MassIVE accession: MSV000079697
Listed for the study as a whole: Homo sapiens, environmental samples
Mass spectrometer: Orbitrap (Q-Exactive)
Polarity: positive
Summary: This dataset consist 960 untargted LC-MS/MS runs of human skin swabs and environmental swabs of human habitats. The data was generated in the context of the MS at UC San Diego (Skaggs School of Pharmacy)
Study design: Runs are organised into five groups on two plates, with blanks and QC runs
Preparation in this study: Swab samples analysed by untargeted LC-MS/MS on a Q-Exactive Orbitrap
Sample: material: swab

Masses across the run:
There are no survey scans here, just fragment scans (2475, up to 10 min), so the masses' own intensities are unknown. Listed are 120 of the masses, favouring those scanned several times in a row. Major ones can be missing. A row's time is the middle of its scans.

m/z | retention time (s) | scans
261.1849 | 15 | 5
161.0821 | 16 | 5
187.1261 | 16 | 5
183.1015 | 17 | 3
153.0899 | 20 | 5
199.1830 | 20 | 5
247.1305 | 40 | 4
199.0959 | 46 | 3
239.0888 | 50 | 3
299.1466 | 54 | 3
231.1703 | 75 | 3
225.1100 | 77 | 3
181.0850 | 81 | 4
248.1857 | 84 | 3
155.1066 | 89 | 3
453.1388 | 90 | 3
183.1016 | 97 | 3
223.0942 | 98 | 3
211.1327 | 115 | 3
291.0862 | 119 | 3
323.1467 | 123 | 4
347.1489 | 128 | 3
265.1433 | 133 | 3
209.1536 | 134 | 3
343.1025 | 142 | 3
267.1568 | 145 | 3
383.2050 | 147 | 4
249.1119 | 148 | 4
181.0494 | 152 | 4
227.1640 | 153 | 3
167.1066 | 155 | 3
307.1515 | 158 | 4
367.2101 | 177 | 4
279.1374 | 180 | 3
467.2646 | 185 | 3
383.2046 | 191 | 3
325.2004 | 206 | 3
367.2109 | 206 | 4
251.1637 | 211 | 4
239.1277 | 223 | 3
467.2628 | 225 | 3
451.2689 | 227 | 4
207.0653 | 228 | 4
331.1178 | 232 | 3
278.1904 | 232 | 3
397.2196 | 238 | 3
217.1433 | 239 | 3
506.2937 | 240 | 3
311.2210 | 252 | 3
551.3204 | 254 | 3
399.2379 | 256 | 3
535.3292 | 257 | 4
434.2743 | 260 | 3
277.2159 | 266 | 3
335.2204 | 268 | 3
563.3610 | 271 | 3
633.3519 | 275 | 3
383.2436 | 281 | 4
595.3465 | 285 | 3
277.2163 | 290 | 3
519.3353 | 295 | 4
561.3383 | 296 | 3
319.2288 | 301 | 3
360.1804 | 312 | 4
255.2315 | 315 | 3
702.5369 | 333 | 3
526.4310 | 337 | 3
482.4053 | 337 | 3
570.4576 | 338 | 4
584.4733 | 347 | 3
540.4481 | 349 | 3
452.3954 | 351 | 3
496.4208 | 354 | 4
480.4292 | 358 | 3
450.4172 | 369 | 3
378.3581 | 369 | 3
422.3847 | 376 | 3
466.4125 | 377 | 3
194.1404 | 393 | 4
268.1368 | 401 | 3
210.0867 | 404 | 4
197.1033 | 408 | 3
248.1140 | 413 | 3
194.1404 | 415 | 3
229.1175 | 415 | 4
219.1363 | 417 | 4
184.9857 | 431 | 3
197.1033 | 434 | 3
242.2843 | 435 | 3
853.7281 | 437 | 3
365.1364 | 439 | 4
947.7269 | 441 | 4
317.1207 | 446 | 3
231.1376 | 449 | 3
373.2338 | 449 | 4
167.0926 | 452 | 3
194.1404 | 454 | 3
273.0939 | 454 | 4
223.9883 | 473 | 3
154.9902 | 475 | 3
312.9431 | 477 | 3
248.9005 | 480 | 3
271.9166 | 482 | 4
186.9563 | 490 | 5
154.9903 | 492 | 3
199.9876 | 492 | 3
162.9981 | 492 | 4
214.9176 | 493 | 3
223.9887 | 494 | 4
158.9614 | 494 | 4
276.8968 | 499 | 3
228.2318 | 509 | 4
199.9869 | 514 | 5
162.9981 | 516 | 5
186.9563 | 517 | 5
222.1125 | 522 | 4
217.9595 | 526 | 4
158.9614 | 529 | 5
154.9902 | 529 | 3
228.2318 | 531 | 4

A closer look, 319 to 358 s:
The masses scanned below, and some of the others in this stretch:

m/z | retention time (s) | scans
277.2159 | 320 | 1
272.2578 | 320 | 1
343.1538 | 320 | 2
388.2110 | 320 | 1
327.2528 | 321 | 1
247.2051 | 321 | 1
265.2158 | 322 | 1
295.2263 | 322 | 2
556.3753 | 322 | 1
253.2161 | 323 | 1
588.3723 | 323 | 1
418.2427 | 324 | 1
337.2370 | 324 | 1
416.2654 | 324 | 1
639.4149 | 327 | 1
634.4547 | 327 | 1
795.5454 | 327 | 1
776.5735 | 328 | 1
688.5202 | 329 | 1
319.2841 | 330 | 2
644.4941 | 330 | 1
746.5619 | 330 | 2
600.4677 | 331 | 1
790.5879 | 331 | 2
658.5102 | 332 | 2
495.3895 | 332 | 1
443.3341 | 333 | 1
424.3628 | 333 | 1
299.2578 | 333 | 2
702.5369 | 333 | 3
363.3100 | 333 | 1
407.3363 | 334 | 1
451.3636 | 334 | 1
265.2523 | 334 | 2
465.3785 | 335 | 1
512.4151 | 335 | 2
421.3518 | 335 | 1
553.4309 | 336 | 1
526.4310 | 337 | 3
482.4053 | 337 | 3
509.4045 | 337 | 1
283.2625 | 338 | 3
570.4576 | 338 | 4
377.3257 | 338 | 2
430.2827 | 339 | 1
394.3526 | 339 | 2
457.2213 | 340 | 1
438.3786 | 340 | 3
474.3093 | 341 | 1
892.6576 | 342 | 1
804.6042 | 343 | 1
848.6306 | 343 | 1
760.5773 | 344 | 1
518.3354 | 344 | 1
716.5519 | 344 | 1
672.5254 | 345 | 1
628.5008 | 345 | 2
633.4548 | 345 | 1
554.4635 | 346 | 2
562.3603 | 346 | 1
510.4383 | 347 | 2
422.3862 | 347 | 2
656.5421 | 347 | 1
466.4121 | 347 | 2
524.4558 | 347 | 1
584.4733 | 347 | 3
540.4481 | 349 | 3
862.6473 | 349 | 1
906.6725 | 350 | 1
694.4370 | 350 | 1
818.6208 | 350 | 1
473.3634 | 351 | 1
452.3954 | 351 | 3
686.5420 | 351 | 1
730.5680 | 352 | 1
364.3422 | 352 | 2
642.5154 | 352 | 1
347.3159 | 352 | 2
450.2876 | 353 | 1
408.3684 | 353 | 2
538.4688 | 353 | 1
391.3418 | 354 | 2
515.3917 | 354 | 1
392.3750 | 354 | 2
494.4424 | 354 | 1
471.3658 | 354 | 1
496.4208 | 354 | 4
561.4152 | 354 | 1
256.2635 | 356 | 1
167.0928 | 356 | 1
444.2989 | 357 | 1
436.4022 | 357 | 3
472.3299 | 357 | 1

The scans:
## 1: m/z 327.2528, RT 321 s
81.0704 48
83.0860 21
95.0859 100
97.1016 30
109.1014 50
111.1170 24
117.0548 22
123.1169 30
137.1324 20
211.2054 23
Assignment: Composition C19H35O4+; not identified further. Confidence 1.00.
Annotated peaks: 81.0704 = C6H9+; 83.0860 = C6H11+; 95.0859 = C7H11+; 97.1016 = C7H13+; 109.1014 = C8H13+; 111.1170 = C8H15+; 117.0548 = C5H9O3+; 123.1169 = C9H15+; 137.1324 = C10H17+; 211.2054 = C14H27O+

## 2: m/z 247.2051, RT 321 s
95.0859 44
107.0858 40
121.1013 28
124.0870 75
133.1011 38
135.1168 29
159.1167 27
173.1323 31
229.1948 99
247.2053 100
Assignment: Composition C17H27O+; not identified further. Confidence 1.00.
Annotated peaks: 95.0859 = C7H11+; 107.0858 = C8H11+; 121.1013 = C9H13+; 133.1011 = C10H13+; 135.1168 = C10H15+; 159.1167 = C12H15+ loss of C5H12O; 173.1323 = C13H17+ loss of C4H10O; 229.1948 = C17H25+ loss of H2O; 247.2053 = C17H27O+ precursor
Structure candidates for C17H26O [M+H]+, most likely first: CC(=O)CC1(C)C2CC3(CC=C2C)C(C)CCC13 (0.13); CCC=CCC=CCC=CCC=CCCC(C)=O (in silico) (0.03); other (0.84)

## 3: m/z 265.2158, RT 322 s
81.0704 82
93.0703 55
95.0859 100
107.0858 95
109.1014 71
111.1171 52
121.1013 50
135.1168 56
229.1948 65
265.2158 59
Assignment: Composition C17H29O2+; not identified further. Confidence 1.00.
Annotated peaks: 81.0704 = C6H9+; 93.0703 = C7H9+; 95.0859 = C7H11+; 107.0858 = C8H11+; 109.1014 = C8H13+; 111.1171 = C8H15+; 121.1013 = C9H13+; 135.1168 = C10H15+; 229.1948 = C17H25+ loss of 2 H2O; 265.2158 = C17H29O2+ precursor

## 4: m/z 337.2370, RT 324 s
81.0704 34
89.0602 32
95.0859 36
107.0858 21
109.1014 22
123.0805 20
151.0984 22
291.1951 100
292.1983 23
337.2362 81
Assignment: Composition C20H33O4+; not identified further. Confidence 1.00.
Annotated peaks: 81.0704 = C6H9+; 95.0859 = C7H11+; 107.0858 = C8H11+; 109.1014 = C8H13+; 291.1951 = C18H27O3+ loss of C2H6O; 337.2362 = C20H33O4+ precursor

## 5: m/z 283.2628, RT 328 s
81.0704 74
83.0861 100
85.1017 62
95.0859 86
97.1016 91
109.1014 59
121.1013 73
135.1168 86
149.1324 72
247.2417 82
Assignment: Composition C18H35O2+; not identified further. Confidence 1.00.
Annotated peaks: 81.0704 = C6H9+; 83.0861 = C6H11+; 85.1017 = C6H13+; 95.0859 = C7H11+; 97.1016 = C7H13+; 109.1014 = C8H13+; 121.1013 = C9H13+; 135.1168 = C10H15+; 149.1324 = C11H17+; 247.2417 = C18H31+ loss of 2 H2O

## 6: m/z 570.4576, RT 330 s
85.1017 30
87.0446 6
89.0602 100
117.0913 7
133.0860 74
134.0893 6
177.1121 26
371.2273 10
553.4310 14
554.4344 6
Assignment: Level 3: related to the [M+NH4]+ ion of Polidocanol, CCCCCCCCCCCCOCCOCCOCCOCCOCCOCCOCCOCCOCCO, with -CH2O (-30.0106 Da). Formula C29H60O9, [M+NH4]+. Treat the relationship as a lead only.
Annotated peaks: 85.1017 = C6H13+; 87.0446 = C4H7O2+; 89.0602 = C4H9O2+; 117.0913 = C6H13O2+; 133.0860 = C6H13O3+; 177.1121 = C8H17O4+; 371.2273 = C16H35O9+; 553.4310 = C29H61O9+ loss of NH3

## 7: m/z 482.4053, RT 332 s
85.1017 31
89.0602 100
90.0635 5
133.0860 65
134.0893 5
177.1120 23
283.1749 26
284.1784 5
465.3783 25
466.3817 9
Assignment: Ion C25H56NO7+, likely [M+NH4]+ of C25H52O7; structure open. Confidence 0.99. Likely class: Organooxygen compounds.
Annotated peaks: 85.1017 = C6H13+; 283.1749 = C12H27O7+; 465.3783 = C25H53O7+ loss of NH3

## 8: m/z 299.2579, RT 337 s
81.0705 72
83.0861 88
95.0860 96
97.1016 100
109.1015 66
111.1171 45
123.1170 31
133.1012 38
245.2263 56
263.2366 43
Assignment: Composition C18H35O3+; not identified further. Confidence 1.00.
Annotated peaks: 81.0705 = C6H9+; 83.0861 = C6H11+; 95.0860 = C7H11+; 97.1016 = C7H13+; 109.1015 = C8H13+; 111.1171 = C8H15+; 123.1170 = C9H15+; 133.1012 = C10H13+; 245.2263 = C18H29+ loss of 3 H2O; 263.2366 = C18H31O+ loss of 2 H2O

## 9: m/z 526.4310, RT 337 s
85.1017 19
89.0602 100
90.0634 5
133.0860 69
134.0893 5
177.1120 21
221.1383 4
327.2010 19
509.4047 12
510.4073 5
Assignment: Ion C27H60NO8+, likely [M+NH4]+ of C27H56O8; structure open. Confidence 0.96.
Annotated peaks: 85.1017 = C6H13+; 327.2010 = C14H31O8+; 509.4047 = C27H57O8+ loss of NH3
Structure candidates for C27H56O8 [M+NH4]+, most likely first: CCCCCCCCCCCCCOCCOCCOCCOCCOCCOCCOCCO (0.19); CCCCCCCCCCCC(C)OCCOCCOCCOCCOCCOCCOCCO (in silico) (0.10); other (0.71)

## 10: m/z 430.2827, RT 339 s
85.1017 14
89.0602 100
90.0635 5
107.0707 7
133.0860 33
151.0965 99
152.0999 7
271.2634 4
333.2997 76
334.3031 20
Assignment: Likely 2-[2-(2-tridecoxyethoxy)ethoxy]ethyl hydrogen sulfate, CCCCCCCCCCCCCOCCOCCOCCOS(=O)(=O)O or a close isomer (C19H40O7S, [M+NH4]+). Confidence 0.72. Likely class: Organic sulfuric acids and derivatives.
Annotated peaks: 85.1017 = C6H13+; 89.0602 = C4H9O2+; 107.0707 = C4H11O3+; 133.0860 = C6H13O3+; 151.0965 = C6H15O4+; 333.2997 = C19H41O4+ loss of H3NO3S

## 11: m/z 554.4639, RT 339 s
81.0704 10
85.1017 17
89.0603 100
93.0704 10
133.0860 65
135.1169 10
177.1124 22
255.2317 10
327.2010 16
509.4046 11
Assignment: Ion C29H64NO8+, likely [M+NH4]+ of C29H60O8; structure open. Confidence 0.91. Likely class: Organooxygen compounds.
Annotated peaks: 81.0704 = C6H9+; 85.1017 = C6H13+; 93.0704 = C7H9+; 135.1169 = C10H15+; 255.2317 = C16H31O2+; 327.2010 = C14H31O8+; 509.4046 = C27H57O8+ loss of C2H7N
Structure candidates for C29H60O8 [M+NH4]+, most likely first: CCCCCCCCCCCCCCCOCCOCCOCCOCCOCCOCCOCCO (0.48); other (0.52)

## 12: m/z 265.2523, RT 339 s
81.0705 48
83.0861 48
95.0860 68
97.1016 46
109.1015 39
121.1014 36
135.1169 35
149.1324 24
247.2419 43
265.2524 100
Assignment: Composition C18H33O+; not identified further. Confidence 1.00.
Annotated peaks: 81.0705 = C6H9+; 83.0861 = C6H11+; 95.0860 = C7H11+; 97.1016 = C7H13+; 109.1015 = C8H13+; 121.1014 = C9H13+; 135.1169 = C10H15+; 149.1324 = C11H17+; 247.2419 = C18H31+ loss of H2O; 265.2524 = C18H33O+ precursor

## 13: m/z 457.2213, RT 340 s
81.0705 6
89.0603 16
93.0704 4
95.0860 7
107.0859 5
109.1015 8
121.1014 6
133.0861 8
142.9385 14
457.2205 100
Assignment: Appears at about the same time as scan 10, and the two masses fit one molecule, C19H40O7S, as [M+NH4]+ there and [M+2Na-H]+ here. Without that clue: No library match. No confident formula. By mass alone: 133.0861 C6H13O3+, 121.1014 C9H13+, 109.1015 C8H13+, 107.0859 C8H11+, 95.0860 C7H11+, 93.0704 C7H9+, 89.0603 C4H9O2+, 81.0705 C6H9+.

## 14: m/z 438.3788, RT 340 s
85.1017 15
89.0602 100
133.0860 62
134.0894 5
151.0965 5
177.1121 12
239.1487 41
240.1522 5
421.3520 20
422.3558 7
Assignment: Ion C23H52NO6+, likely [M+NH4]+ of C23H48O6; structure open. Confidence 0.99.
Annotated peaks: 85.1017 = C6H13+; 151.0965 = C6H15O4+; 239.1487 = C10H23O6+; 421.3520 = C23H49O6+ loss of NH3

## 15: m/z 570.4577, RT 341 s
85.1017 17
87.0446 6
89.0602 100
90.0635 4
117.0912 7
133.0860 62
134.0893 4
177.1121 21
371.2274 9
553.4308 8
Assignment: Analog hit: Polidocanol | CCCCCCCCCCCCOCCOCCOCCOCCOCCOCCOCCOCCOCCO | [M+NH4]+ | delta -30.0106 | -CH2O. So [M+NH4]+ of C29H60O9. The scaffold is a hypothesis.
Annotated peaks: 85.1017 = C6H13+; 87.0446 = C4H7O2+; 89.0602 = C4H9O2+; 117.0912 = C6H13O2+; 133.0860 = C6H13O3+; 177.1121 = C8H17O4+; 371.2274 = C16H35O9+; 553.4308 = C29H61O9+ loss of NH3

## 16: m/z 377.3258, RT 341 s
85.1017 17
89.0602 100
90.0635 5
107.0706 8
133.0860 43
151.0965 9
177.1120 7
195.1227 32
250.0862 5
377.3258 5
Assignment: Ion C21H45O5+, likely [M+H]+ of C21H44O5; structure open. Confidence 0.98.
Annotated peaks: 85.1017 = C6H13+; 107.0706 = C4H11O3+; 151.0965 = C6H15O4+; 195.1227 = C8H19O5+; 377.3258 = C21H45O5+ precursor
Structure candidates for C21H44O5 [M+H]+, most likely first: 2-[2-[2-(2-tridecoxyethoxy)ethoxy]ethoxy]ethanol, CCCCCCCCCCCCCOCCOCCOCCOCCO (0.43); 2-[2-[2-[2-(11-methyldodecoxy)ethoxy]ethoxy]ethoxy]ethanol, CC(C)CCCCCCCCCCOCCOCCOCCOCCO (0.05); other (0.52)

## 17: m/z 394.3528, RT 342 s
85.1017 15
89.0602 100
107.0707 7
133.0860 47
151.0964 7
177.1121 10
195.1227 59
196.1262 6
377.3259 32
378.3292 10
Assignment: Elutes with scan 16, and the two masses fit one molecule, C21H44O5, as [M+H]+ there and [M+NH4]+ here. So this ion is probably C21H48NO5+.
Annotated peaks: 85.1017 = C6H13+; 107.0707 = C4H11O3+; 151.0964 = C6H15O4+; 195.1227 = C8H19O5+; 377.3259 = C21H45O5+ loss of NH3

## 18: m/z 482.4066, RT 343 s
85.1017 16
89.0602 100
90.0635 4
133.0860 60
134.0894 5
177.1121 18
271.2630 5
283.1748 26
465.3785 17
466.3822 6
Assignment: Ion C25H56NO7+, likely [M+NH4]+ of C25H52O7; structure open. Confidence 1.00.
Annotated peaks: 85.1017 = C6H13+; 283.1748 = C12H27O7+; 465.3785 = C25H53O7+ loss of NH3

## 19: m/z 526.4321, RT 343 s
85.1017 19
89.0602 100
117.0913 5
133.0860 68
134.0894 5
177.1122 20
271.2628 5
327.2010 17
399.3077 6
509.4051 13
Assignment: Ion C27H60NO8+, likely [M+NH4]+ of C27H56O8; structure open. Confidence 0.94.
Annotated peaks: 85.1017 = C6H13+; 117.0913 = C6H13O2+; 271.2628 = C17H35O2+; 327.2010 = C14H31O8+; 509.4051 = C27H57O8+ loss of NH3
Structure candidates for C27H56O8 [M+NH4]+, most likely first: CCCCCCCCCCCCCOCCOCCOCCOCCOCCOCCOCCO (0.19); CCCCCCCCCCCC(C)OCCOCCOCCOCCOCCOCCOCCO (in silico) (0.10); other (0.71)

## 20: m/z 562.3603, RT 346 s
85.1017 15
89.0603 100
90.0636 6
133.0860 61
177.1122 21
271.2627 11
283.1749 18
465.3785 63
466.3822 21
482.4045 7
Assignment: Ion C25H56NO10S+, likely [M+NH4]+ of C25H52O10S; structure open. Confidence 0.91.
Annotated peaks: 85.1017 = C6H13+; 89.0603 = C4H9O2+; 133.0860 = C6H13O3+; 177.1122 = C8H17O4+; 271.2627 = C17H35O2+; 283.1749 = C12H27O7+; 465.3785 = C25H53O7+ loss of H3NO3S
Structure candidates for C25H52O10S [M+NH4]+, most likely first: CCCCCCCCCCCCCOCCOCCOCCOCCOCCOCCOS(=O)(=O)O (0.47); other (0.53)

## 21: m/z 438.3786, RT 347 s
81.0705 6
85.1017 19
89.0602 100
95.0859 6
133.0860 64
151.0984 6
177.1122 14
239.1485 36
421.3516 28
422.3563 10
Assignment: Ion C23H52NO6+, likely [M+NH4]+ of C23H48O6; structure open. Confidence 0.98.
Annotated peaks: 81.0705 = C6H9+; 85.1017 = C6H13+; 95.0859 = C7H11+; 239.1485 = C10H23O6+; 421.3516 = C23H49O6+ loss of NH3

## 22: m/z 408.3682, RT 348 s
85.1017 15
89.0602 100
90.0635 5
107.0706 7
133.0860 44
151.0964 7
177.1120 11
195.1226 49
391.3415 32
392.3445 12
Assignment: Tentatively 2-[2-[2-(2-tetradecoxyethoxy)ethoxy]ethoxy]ethanol, CCCCCCCCCCCCCCOCCOCCOCCOCCO or a related isomer (C22H46O5, [M+NH4]+). Confidence 0.69.
Annotated peaks: 85.1017 = C6H13+; 107.0706 = C4H11O3+; 151.0964 = C6H15O4+; 195.1226 = C8H19O5+; 391.3415 = C22H47O5+ loss of NH3

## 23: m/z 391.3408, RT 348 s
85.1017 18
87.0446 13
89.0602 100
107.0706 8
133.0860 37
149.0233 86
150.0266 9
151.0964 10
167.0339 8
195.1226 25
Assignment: Elutes with scan 22, and the two masses fit one molecule, C22H46O5, as [M+NH4]+ there and [M+H]+ here. Likely 2-[2-[2-(2-tetradecoxyethoxy)ethoxy]ethoxy]ethanol, CCCCCCCCCCCCCCOCCOCCOCCOCCO or a close isomer (C22H46O5, [M+H]+). Confidence 0.70. Likely class: Organooxygen compounds.
Annotated peaks: 85.1017 = C6H13+; 87.0446 = C4H7O2+; 107.0706 = C4H11O3+; 151.0964 = C6H15O4+; 195.1226 = C8H19O5+

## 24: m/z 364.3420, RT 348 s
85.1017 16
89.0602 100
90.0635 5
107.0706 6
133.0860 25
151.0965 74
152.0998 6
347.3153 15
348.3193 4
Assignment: Tentatively 2-[2-(2-tetradecoxyethoxy)ethoxy]ethanol, CCCCCCCCCCCCCCOCCOCCOCCO or a related isomer (C20H42O4, [M+NH4]+). Confidence 0.61. Likely class: Organooxygen compounds.
Annotated peaks: 85.1017 = C6H13+; 107.0706 = C4H11O3+; 151.0965 = C6H15O4+; 347.3153 = C20H43O4+ loss of NH3

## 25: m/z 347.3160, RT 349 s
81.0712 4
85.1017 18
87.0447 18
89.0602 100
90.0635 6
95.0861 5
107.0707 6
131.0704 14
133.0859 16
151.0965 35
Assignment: Appears at about the same time as scan 24, and together they fit one molecule, C20H42O4, as [M+NH4]+ there and [M+H]+ here. Likely 2-[2-(2-tetradecoxyethoxy)ethoxy]ethanol, CCCCCCCCCCCCCCOCCOCCOCCO or a close isomer (C20H42O4, [M+H]+). Confidence 0.70.
Annotated peaks: 85.1017 = C6H13+; 87.0447 = C4H7O2+; 95.0861 = C7H11+; 107.0707 = C4H11O3+; 131.0704 = C6H11O3+; 151.0965 = C6H15O4+

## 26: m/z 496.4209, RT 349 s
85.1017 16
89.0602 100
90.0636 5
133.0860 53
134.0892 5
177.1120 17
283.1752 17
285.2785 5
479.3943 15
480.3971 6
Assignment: Tentatively 3,6,9,12,15,18-Hexaoxadotriacontan-1-ol, CCCCCCCCCCCCCCOCCOCCOCCOCCOCCOCCO or a related isomer (C26H54O7, [M+NH4]+). Confidence 0.59.
Annotated peaks: 85.1017 = C6H13+; 283.1752 = C12H27O7+; 479.3943 = C26H55O7+ loss of NH3

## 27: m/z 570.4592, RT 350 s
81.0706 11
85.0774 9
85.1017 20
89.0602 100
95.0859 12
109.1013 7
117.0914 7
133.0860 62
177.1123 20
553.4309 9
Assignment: Ion C29H64NO9+, likely [M+NH4]+ of C29H60O9; structure open. Confidence 0.93.
Annotated peaks: 81.0706 = C6H9+; 85.1017 = C6H13+; 89.0602 = C4H9O2+; 95.0859 = C7H11+; 109.1013 = C8H13+; 117.0914 = C6H13O2+; 133.0860 = C6H13O3+; 177.1123 = C8H17O4+; 553.4309 = C29H61O9+ loss of NH3

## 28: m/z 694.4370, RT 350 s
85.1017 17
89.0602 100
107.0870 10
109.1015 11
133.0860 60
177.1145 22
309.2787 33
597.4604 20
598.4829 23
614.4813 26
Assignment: Ion formula probably C31H68NO13S+. A better scan would help confirm this. Confidence 0.61.
Annotated peaks: 85.1017 = C6H13+; 89.0602 = C4H9O2+; 109.1015 = C8H13+; 133.0860 = C6H13O3+; 177.1145 = C11H15NO+•; 309.2787 = C20H37O2+

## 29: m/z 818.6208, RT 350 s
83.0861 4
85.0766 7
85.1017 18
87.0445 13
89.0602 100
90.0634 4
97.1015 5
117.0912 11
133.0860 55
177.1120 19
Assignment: Ion C41H88NO14+, likely [M+NH4]+ of C41H84O14; structure open. Confidence 0.83.
Annotated peaks: 83.0861 = C6H11+; 85.1017 = C6H13+; 87.0445 = C4H7O2+; 89.0602 = C4H9O2+; 97.1015 = C7H13+; 117.0912 = C6H13O2+; 133.0860 = C6H13O3+; 177.1120 = C8H17O4+
Structure candidates for C41H84O14 [M+NH4]+, most likely first: CCCCCCCCCCCCCCCOCCOCCOCCOCCOCCOCCOCCOCCOCCOCCOCCOCCOCCO (0.50); other (0.50)

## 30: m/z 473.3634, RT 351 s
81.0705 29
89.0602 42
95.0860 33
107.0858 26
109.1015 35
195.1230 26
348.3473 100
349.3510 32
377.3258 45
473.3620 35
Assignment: Composition C30H49O4+; not identified further. A better scan would help confirm this.

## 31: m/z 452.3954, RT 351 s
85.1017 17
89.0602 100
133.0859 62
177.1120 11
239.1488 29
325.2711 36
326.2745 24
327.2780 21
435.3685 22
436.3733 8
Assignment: Tentatively CCCCCCCCCCCCCCOCCOCCOCCOCCOCCO or a related isomer (C24H50O6, [M+NH4]+). A better scan would help confirm this. Confidence 0.59.
Annotated peaks: 85.1017 = C6H13+; 239.1488 = C10H23O6+; 435.3685 = C24H51O6+ loss of NH3

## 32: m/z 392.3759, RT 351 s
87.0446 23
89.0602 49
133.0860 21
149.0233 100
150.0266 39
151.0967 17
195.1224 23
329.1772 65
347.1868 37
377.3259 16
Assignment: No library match. No confident formula. By mass alone: 151.0967 C6H15O4+, 133.0860 C6H13O3+, 89.0602 C4H9O2+, 87.0446 C4H7O2+.

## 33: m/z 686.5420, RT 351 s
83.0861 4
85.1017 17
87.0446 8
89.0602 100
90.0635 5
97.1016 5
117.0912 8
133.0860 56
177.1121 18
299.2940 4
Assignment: Tentatively CCCCCCCCCCCCCCCOCCOCCOCCOCCOCCOCCOCCOCCOCCOCCO or a related isomer (C35H72O11, [M+NH4]+). Confidence 0.52.
Annotated peaks: 85.1017 = C6H13+; 87.0446 = C4H7O2+; 89.0602 = C4H9O2+; 97.1016 = C7H13+; 117.0912 = C6H13O2+; 133.0860 = C6H13O3+; 177.1121 = C8H17O4+; 299.2940 = C19H39O2+
Structure candidates for C35H72O11 [M+NH4]+, most likely first: CCCCCCCCCCCCCCCOCCOCCOCCOCCOCCOCCOCCOCCOCCOCCO (0.40); other (0.60)

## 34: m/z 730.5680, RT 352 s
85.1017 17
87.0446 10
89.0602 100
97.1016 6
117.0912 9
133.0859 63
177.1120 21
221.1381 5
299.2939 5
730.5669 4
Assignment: Tentatively CCCCCCCCCCCCCCCOCCOCCOCCOCCOCCOCCOCCOCCOCCOCCOCCO or a related isomer (C37H76O12, [M+NH4]+). Confidence 0.52.
Annotated peaks: 85.1017 = C6H13+; 87.0446 = C4H7O2+; 89.0602 = C4H9O2+; 97.1016 = C7H13+; 117.0912 = C6H13O2+; 133.0859 = C6H13O3+; 177.1120 = C8H17O4+; 221.1381 = C10H21O5+; 299.2939 = C19H39O2+; 730.5669 = C37H80NO12+ precursor
Structure candidates for C37H76O12 [M+NH4]+, most likely first: CCCCCCCCCCCCCCCOCCOCCOCCOCCOCCOCCOCCOCCOCCOCCOCCO (0.41); other (0.59)

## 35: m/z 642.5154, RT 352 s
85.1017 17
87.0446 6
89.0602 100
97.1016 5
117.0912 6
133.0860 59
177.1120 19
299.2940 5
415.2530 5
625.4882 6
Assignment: Tentatively CCCCCCCCCCCCCCCOCCOCCOCCOCCOCCOCCOCCOCCOCCO or a related isomer (C33H68O10, [M+NH4]+). Confidence 0.52.
Annotated peaks: 85.1017 = C6H13+; 87.0446 = C4H7O2+; 89.0602 = C4H9O2+; 97.1016 = C7H13+; 117.0912 = C6H13O2+; 133.0860 = C6H13O3+; 177.1120 = C8H17O4+; 299.2940 = C19H39O2+; 415.2530 = C18H39O10+; 625.4882 = C33H69O10+ loss of NH3

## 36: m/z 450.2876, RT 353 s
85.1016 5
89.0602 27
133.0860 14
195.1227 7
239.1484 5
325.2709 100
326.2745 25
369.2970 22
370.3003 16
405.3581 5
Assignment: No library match. No confident formula. By mass alone: 133.0860 C6H13O3+, 89.0602 C4H9O2+.

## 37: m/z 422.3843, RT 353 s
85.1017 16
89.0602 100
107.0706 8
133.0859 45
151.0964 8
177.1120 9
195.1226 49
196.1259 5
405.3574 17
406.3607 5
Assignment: Tentatively 2-[2-[2-(2-pentadecoxyethoxy)ethoxy]ethoxy]ethanol, CCCCCCCCCCCCCCCOCCOCCOCCOCCO or a related isomer (C23H48O5, [M+NH4]+). Confidence 0.53.
Annotated peaks: 85.1017 = C6H13+; 107.0706 = C4H11O3+; 151.0964 = C6H15O4+; 195.1226 = C8H19O5+; 405.3574 = C23H49O5+ loss of NH3

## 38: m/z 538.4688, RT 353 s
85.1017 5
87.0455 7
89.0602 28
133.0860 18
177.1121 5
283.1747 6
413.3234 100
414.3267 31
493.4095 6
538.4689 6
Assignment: Ion formula probably C29H64NO7+. Much of the strong signal is not assigned to this ion.

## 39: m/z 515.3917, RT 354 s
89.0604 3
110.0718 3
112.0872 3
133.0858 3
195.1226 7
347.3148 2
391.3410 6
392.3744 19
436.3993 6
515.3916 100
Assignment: Ion formula probably C27H56NaO7+. Another ion of the same compound would help confirm this.

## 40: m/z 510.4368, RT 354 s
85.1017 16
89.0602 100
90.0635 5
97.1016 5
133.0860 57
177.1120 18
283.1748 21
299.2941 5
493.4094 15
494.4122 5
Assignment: Tentatively CCCCCCCCCCCCCCCOCCOCCOCCOCCOCCOCCO or a related isomer (C27H56O7, [M+NH4]+). Confidence 0.51.
Annotated peaks: 85.1017 = C6H13+; 97.1016 = C7H13+; 283.1748 = C12H27O7+; 493.4094 = C27H57O7+ loss of NH3

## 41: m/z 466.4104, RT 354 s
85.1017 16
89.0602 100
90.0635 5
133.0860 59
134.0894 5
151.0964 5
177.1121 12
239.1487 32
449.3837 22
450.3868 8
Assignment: Tentatively CCCCCCCCCCCCCCCOCCOCCOCCOCCOCCO or a related isomer (C25H52O6, [M+NH4]+). Confidence 0.54.
Annotated peaks: 85.1017 = C6H13+; 151.0964 = C6H15O4+; 239.1487 = C10H23O6+; 449.3837 = C25H53O6+ loss of NH3

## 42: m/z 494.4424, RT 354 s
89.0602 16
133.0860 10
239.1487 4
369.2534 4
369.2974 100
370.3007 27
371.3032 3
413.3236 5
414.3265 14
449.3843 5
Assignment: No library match. No confident formula. By mass alone: 133.0860 C6H13O3+, 89.0602 C4H9O2+.

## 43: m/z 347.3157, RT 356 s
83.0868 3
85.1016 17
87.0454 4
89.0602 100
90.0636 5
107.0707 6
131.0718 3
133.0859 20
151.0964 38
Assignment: Comes out with scan 24, and the two masses fit one molecule, C20H42O4, as [M+NH4]+ there and [M+H]+ here. So this ion is probably C20H43O4+.
Annotated peaks: 85.1016 = C6H13+; 107.0707 = C4H11O3+; 151.0964 = C6H15O4+

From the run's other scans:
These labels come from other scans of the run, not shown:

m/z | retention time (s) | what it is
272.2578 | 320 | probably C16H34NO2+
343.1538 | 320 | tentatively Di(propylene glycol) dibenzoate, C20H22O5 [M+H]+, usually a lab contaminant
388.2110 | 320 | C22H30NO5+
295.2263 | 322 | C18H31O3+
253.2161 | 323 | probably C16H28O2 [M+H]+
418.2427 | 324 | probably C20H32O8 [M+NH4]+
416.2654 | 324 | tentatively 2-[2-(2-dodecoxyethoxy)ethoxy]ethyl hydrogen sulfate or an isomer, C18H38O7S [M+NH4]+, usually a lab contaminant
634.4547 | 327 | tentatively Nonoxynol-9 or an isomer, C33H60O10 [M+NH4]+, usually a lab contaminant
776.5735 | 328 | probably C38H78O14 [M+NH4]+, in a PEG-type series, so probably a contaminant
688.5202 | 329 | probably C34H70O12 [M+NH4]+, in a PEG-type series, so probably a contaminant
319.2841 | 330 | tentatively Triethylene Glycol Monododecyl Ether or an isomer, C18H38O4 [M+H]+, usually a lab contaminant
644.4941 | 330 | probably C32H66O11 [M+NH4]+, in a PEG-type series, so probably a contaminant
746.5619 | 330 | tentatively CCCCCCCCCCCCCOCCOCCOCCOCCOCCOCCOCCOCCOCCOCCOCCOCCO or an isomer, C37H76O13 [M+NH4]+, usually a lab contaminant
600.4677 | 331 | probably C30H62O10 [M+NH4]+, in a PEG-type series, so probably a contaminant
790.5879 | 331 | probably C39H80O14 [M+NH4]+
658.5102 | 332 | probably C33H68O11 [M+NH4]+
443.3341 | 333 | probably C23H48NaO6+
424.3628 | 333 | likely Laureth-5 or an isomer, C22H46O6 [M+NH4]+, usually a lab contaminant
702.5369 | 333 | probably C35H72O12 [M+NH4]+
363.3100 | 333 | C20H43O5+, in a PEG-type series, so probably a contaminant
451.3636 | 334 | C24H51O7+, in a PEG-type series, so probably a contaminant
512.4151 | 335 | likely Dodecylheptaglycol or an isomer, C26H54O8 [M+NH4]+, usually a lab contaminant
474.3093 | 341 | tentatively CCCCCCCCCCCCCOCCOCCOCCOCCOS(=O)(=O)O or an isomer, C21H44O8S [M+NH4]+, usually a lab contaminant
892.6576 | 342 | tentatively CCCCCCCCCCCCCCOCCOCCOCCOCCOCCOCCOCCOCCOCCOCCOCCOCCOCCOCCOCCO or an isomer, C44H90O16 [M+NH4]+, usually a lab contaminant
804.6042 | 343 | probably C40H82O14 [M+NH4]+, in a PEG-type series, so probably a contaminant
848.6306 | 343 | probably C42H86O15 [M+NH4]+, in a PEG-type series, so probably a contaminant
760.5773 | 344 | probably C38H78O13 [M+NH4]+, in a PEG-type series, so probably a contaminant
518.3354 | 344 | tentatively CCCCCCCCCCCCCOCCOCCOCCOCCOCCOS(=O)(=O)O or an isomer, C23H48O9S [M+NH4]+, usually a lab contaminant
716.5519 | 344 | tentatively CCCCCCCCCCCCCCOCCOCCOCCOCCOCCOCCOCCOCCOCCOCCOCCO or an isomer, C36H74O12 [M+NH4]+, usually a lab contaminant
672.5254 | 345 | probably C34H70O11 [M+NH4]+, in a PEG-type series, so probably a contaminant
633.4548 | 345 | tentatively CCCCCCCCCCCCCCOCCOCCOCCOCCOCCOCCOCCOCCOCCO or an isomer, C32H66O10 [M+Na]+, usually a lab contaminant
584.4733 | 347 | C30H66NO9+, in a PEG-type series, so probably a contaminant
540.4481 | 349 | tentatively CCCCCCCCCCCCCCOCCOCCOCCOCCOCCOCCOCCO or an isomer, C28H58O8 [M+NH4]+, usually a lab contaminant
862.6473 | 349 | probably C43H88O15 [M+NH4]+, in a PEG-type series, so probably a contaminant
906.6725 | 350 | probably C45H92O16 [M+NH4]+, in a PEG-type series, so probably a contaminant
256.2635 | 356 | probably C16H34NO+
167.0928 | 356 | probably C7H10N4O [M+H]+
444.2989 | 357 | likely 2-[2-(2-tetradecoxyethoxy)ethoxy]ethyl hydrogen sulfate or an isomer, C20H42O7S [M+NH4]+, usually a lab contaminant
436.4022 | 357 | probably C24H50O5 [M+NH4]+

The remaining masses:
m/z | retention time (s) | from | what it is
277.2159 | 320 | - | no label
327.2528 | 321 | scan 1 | C19H35O4+
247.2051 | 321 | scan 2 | C17H27O+
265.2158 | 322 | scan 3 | C17H29O2+
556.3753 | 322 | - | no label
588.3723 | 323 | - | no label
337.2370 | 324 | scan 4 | C20H33O4+
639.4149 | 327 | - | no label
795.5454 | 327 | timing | probably [M+Na]+ of the molecule that gives 790.5879 (C39H80O14)
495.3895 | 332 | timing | probably [M+H]+ of the molecule that gives 512.4151 (likely Dodecylheptaglycol or an isomer), usually a lab contaminant
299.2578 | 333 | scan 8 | C18H35O3+
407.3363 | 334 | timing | probably [M+H]+ of the molecule that gives 424.3628 (likely Laureth-5 or an isomer), usually a lab contaminant
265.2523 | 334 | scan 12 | C18H33O+
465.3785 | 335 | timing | probably [M+H]+ of the molecule that gives 482.4053 (C25H52O7), in a PEG-type series, so probably a contaminant
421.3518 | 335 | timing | probably [M+H]+ of the molecule that gives 438.3786 (C23H48O6), in a PEG-type series, so probably a contaminant
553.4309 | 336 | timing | probably [M+H]+ of the molecule that gives 570.4576 (C29H60O9), in a PEG-type series, so probably a contaminant
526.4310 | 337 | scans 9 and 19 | probably C27H56O8 [M+NH4]+, in a PEG-type series, so probably a contaminant
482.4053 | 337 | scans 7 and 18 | probably C25H52O7 [M+NH4]+, in a PEG-type series, so probably a contaminant
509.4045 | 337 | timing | probably [M+H]+ of the molecule that gives 526.4310 (C27H56O8), in a PEG-type series, so probably a contaminant
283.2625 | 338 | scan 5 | C18H35O2+
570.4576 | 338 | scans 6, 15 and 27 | probably C29H60O9 [M+NH4]+, in a PEG-type series, so probably a contaminant
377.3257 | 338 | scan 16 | probably C21H44O5 [M+H]+, in a PEG-type series, so probably a contaminant
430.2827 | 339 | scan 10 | likely 2-[2-(2-tridecoxyethoxy)ethoxy]ethyl hydrogen sulfate or an isomer, C19H40O7S [M+NH4]+, usually a lab contaminant
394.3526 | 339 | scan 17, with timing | probably [M+NH4]+ of the molecule that gives 377.3257 (C21H44O5), in a PEG-type series, so probably a contaminant
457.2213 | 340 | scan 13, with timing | probably [M+2Na-H]+ of the molecule that gives 430.2827 (C19H40O7S), usually a lab contaminant
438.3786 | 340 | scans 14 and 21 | probably C23H48O6 [M+NH4]+, in a PEG-type series, so probably a contaminant
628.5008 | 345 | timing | probably [M+NH4]+ of the molecule that gives 633.4548 (tentatively CCCCCCCCCCCCCCOCCOCCOCCOCCOCCOCCOCCOCCOCCO or an isomer), usually a lab contaminant
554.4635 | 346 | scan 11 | probably C29H60O8 [M+NH4]+, in a PEG-type series, so probably a contaminant
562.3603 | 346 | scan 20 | probably C25H52O10S [M+NH4]+
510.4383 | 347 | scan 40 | tentatively CCCCCCCCCCCCCCCOCCOCCOCCOCCOCCOCCO or an isomer, C27H56O7 [M+NH4]+, usually a lab contaminant
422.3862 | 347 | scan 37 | tentatively 2-[2-[2-(2-pentadecoxyethoxy)ethoxy]ethoxy]ethanol or an isomer, C23H48O5 [M+NH4]+, usually a lab contaminant
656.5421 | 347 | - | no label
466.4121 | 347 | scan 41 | tentatively CCCCCCCCCCCCCCCOCCOCCOCCOCCOCCO or an isomer, C25H52O6 [M+NH4]+, usually a lab contaminant
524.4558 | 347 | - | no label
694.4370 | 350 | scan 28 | tentatively C31H68NO13S+
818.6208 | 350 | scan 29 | probably C41H84O14 [M+NH4]+, in a PEG-type series, so probably a contaminant
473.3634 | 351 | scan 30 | probably C30H49O4+
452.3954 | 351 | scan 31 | tentatively CCCCCCCCCCCCCCOCCOCCOCCOCCOCCO or an isomer, C24H50O6 [M+NH4]+, usually a lab contaminant
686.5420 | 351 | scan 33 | tentatively CCCCCCCCCCCCCCCOCCOCCOCCOCCOCCOCCOCCOCCOCCOCCO or an isomer, C35H72O11 [M+NH4]+, usually a lab contaminant
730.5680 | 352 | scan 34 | tentatively CCCCCCCCCCCCCCCOCCOCCOCCOCCOCCOCCOCCOCCOCCOCCOCCO or an isomer, C37H76O12 [M+NH4]+, usually a lab contaminant
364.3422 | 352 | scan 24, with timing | probably [M+NH4]+ of the molecule that gives 347.3159 (likely 2-[2-(2-tetradecoxyethoxy)ethoxy]ethanol or an isomer), usually a lab contaminant
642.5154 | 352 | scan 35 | tentatively CCCCCCCCCCCCCCCOCCOCCOCCOCCOCCOCCOCCOCCOCCO or an isomer, C33H68O10 [M+NH4]+, usually a lab contaminant
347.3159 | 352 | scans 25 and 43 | likely 2-[2-(2-tetradecoxyethoxy)ethoxy]ethanol or an isomer, C20H42O4 [M+H]+, usually a lab contaminant
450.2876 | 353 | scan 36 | no label
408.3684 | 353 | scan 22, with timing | probably [M+NH4]+ of the molecule that gives 391.3418 (C22H46O5), usually a lab contaminant
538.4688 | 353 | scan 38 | tentatively C29H64NO7+ (the spectrum may be mixed)
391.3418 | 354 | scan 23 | likely 2-[2-[2-(2-tetradecoxyethoxy)ethoxy]ethoxy]ethanol or an isomer, C22H46O5 [M+H]+, usually a lab contaminant
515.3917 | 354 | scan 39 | tentatively C27H56NaO7+
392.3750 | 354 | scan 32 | no label
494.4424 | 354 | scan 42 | no label
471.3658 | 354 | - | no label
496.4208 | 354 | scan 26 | tentatively 3,6,9,12,15,18-Hexaoxadotriacontan-1-ol or an isomer, C26H54O7 [M+NH4]+, usually a lab contaminant
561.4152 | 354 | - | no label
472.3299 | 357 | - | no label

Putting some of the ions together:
- At 331 s, 2 masses probably come from one molecule, C39H80O14: 790.5879 [M+NH4]+ and 795.5454 [M+Na]+.
- At 333 s, 2 masses probably come from one molecule, likely Laureth-5 or an isomer (C22H46O6), usually a lab contaminant: 424.3628 [M+NH4]+ and 407.3363 [M+H]+.
- At 335 s, 2 masses probably come from one molecule, likely Dodecylheptaglycol or an isomer (C26H54O8), usually a lab contaminant: 512.4151 [M+NH4]+ and 495.3895 [M+H]+.
- At 337 s, 2 masses probably come from one molecule, C27H56O8, in a PEG-type series, so probably a contaminant: 526.4310 [M+NH4]+ and 509.4045 [M+H]+.
- At 337 s, 2 masses probably come from one molecule, C25H52O7, in a PEG-type series, so probably a contaminant: 482.4053 [M+NH4]+ and 465.3785 [M+H]+.
- At 338 s, 2 masses probably come from one molecule, C29H60O9, in a PEG-type series, so probably a contaminant: 570.4576 [M+NH4]+ and 553.4309 [M+H]+.
- At 338 s, 2 masses probably come from one molecule, C21H44O5, in a PEG-type series, so probably a contaminant: 377.3257 [M+H]+ and 394.3526 [M+NH4]+.
- At 339 s, 2 masses probably come from one molecule, likely 2-[2-(2-tridecoxyethoxy)ethoxy]ethyl hydrogen sulfate or an isomer (C19H40O7S), usually a lab contaminant: 430.2827 [M+NH4]+ and 457.2213 [M+2Na-H]+.
- At 340 s, 2 masses probably come from one molecule, C23H48O6, in a PEG-type series, so probably a contaminant: 438.3786 [M+NH4]+ and 421.3518 [M+H]+.
- At 345 s, 2 masses probably come from one molecule, tentatively CCCCCCCCCCCCCCOCCOCCOCCOCCOCCOCCOCCOCCOCCO or an isomer (C32H66O10), usually a lab contaminant: 633.4548 [M+Na]+ and 628.5008 [M+NH4]+.
- At 352 s, 2 masses probably come from one molecule, likely 2-[2-(2-tetradecoxyethoxy)ethoxy]ethanol or an isomer (C20H42O4), usually a lab contaminant: 347.3159 [M+H]+ and 364.3422 [M+NH4]+.
- At 354 s, 2 masses probably come from one molecule, likely 2-[2-[2-(2-tetradecoxyethoxy)ethoxy]ethoxy]ethanol or an isomer (C22H46O5), usually a lab contaminant: 391.3418 [M+H]+ and 408.3684 [M+NH4]+.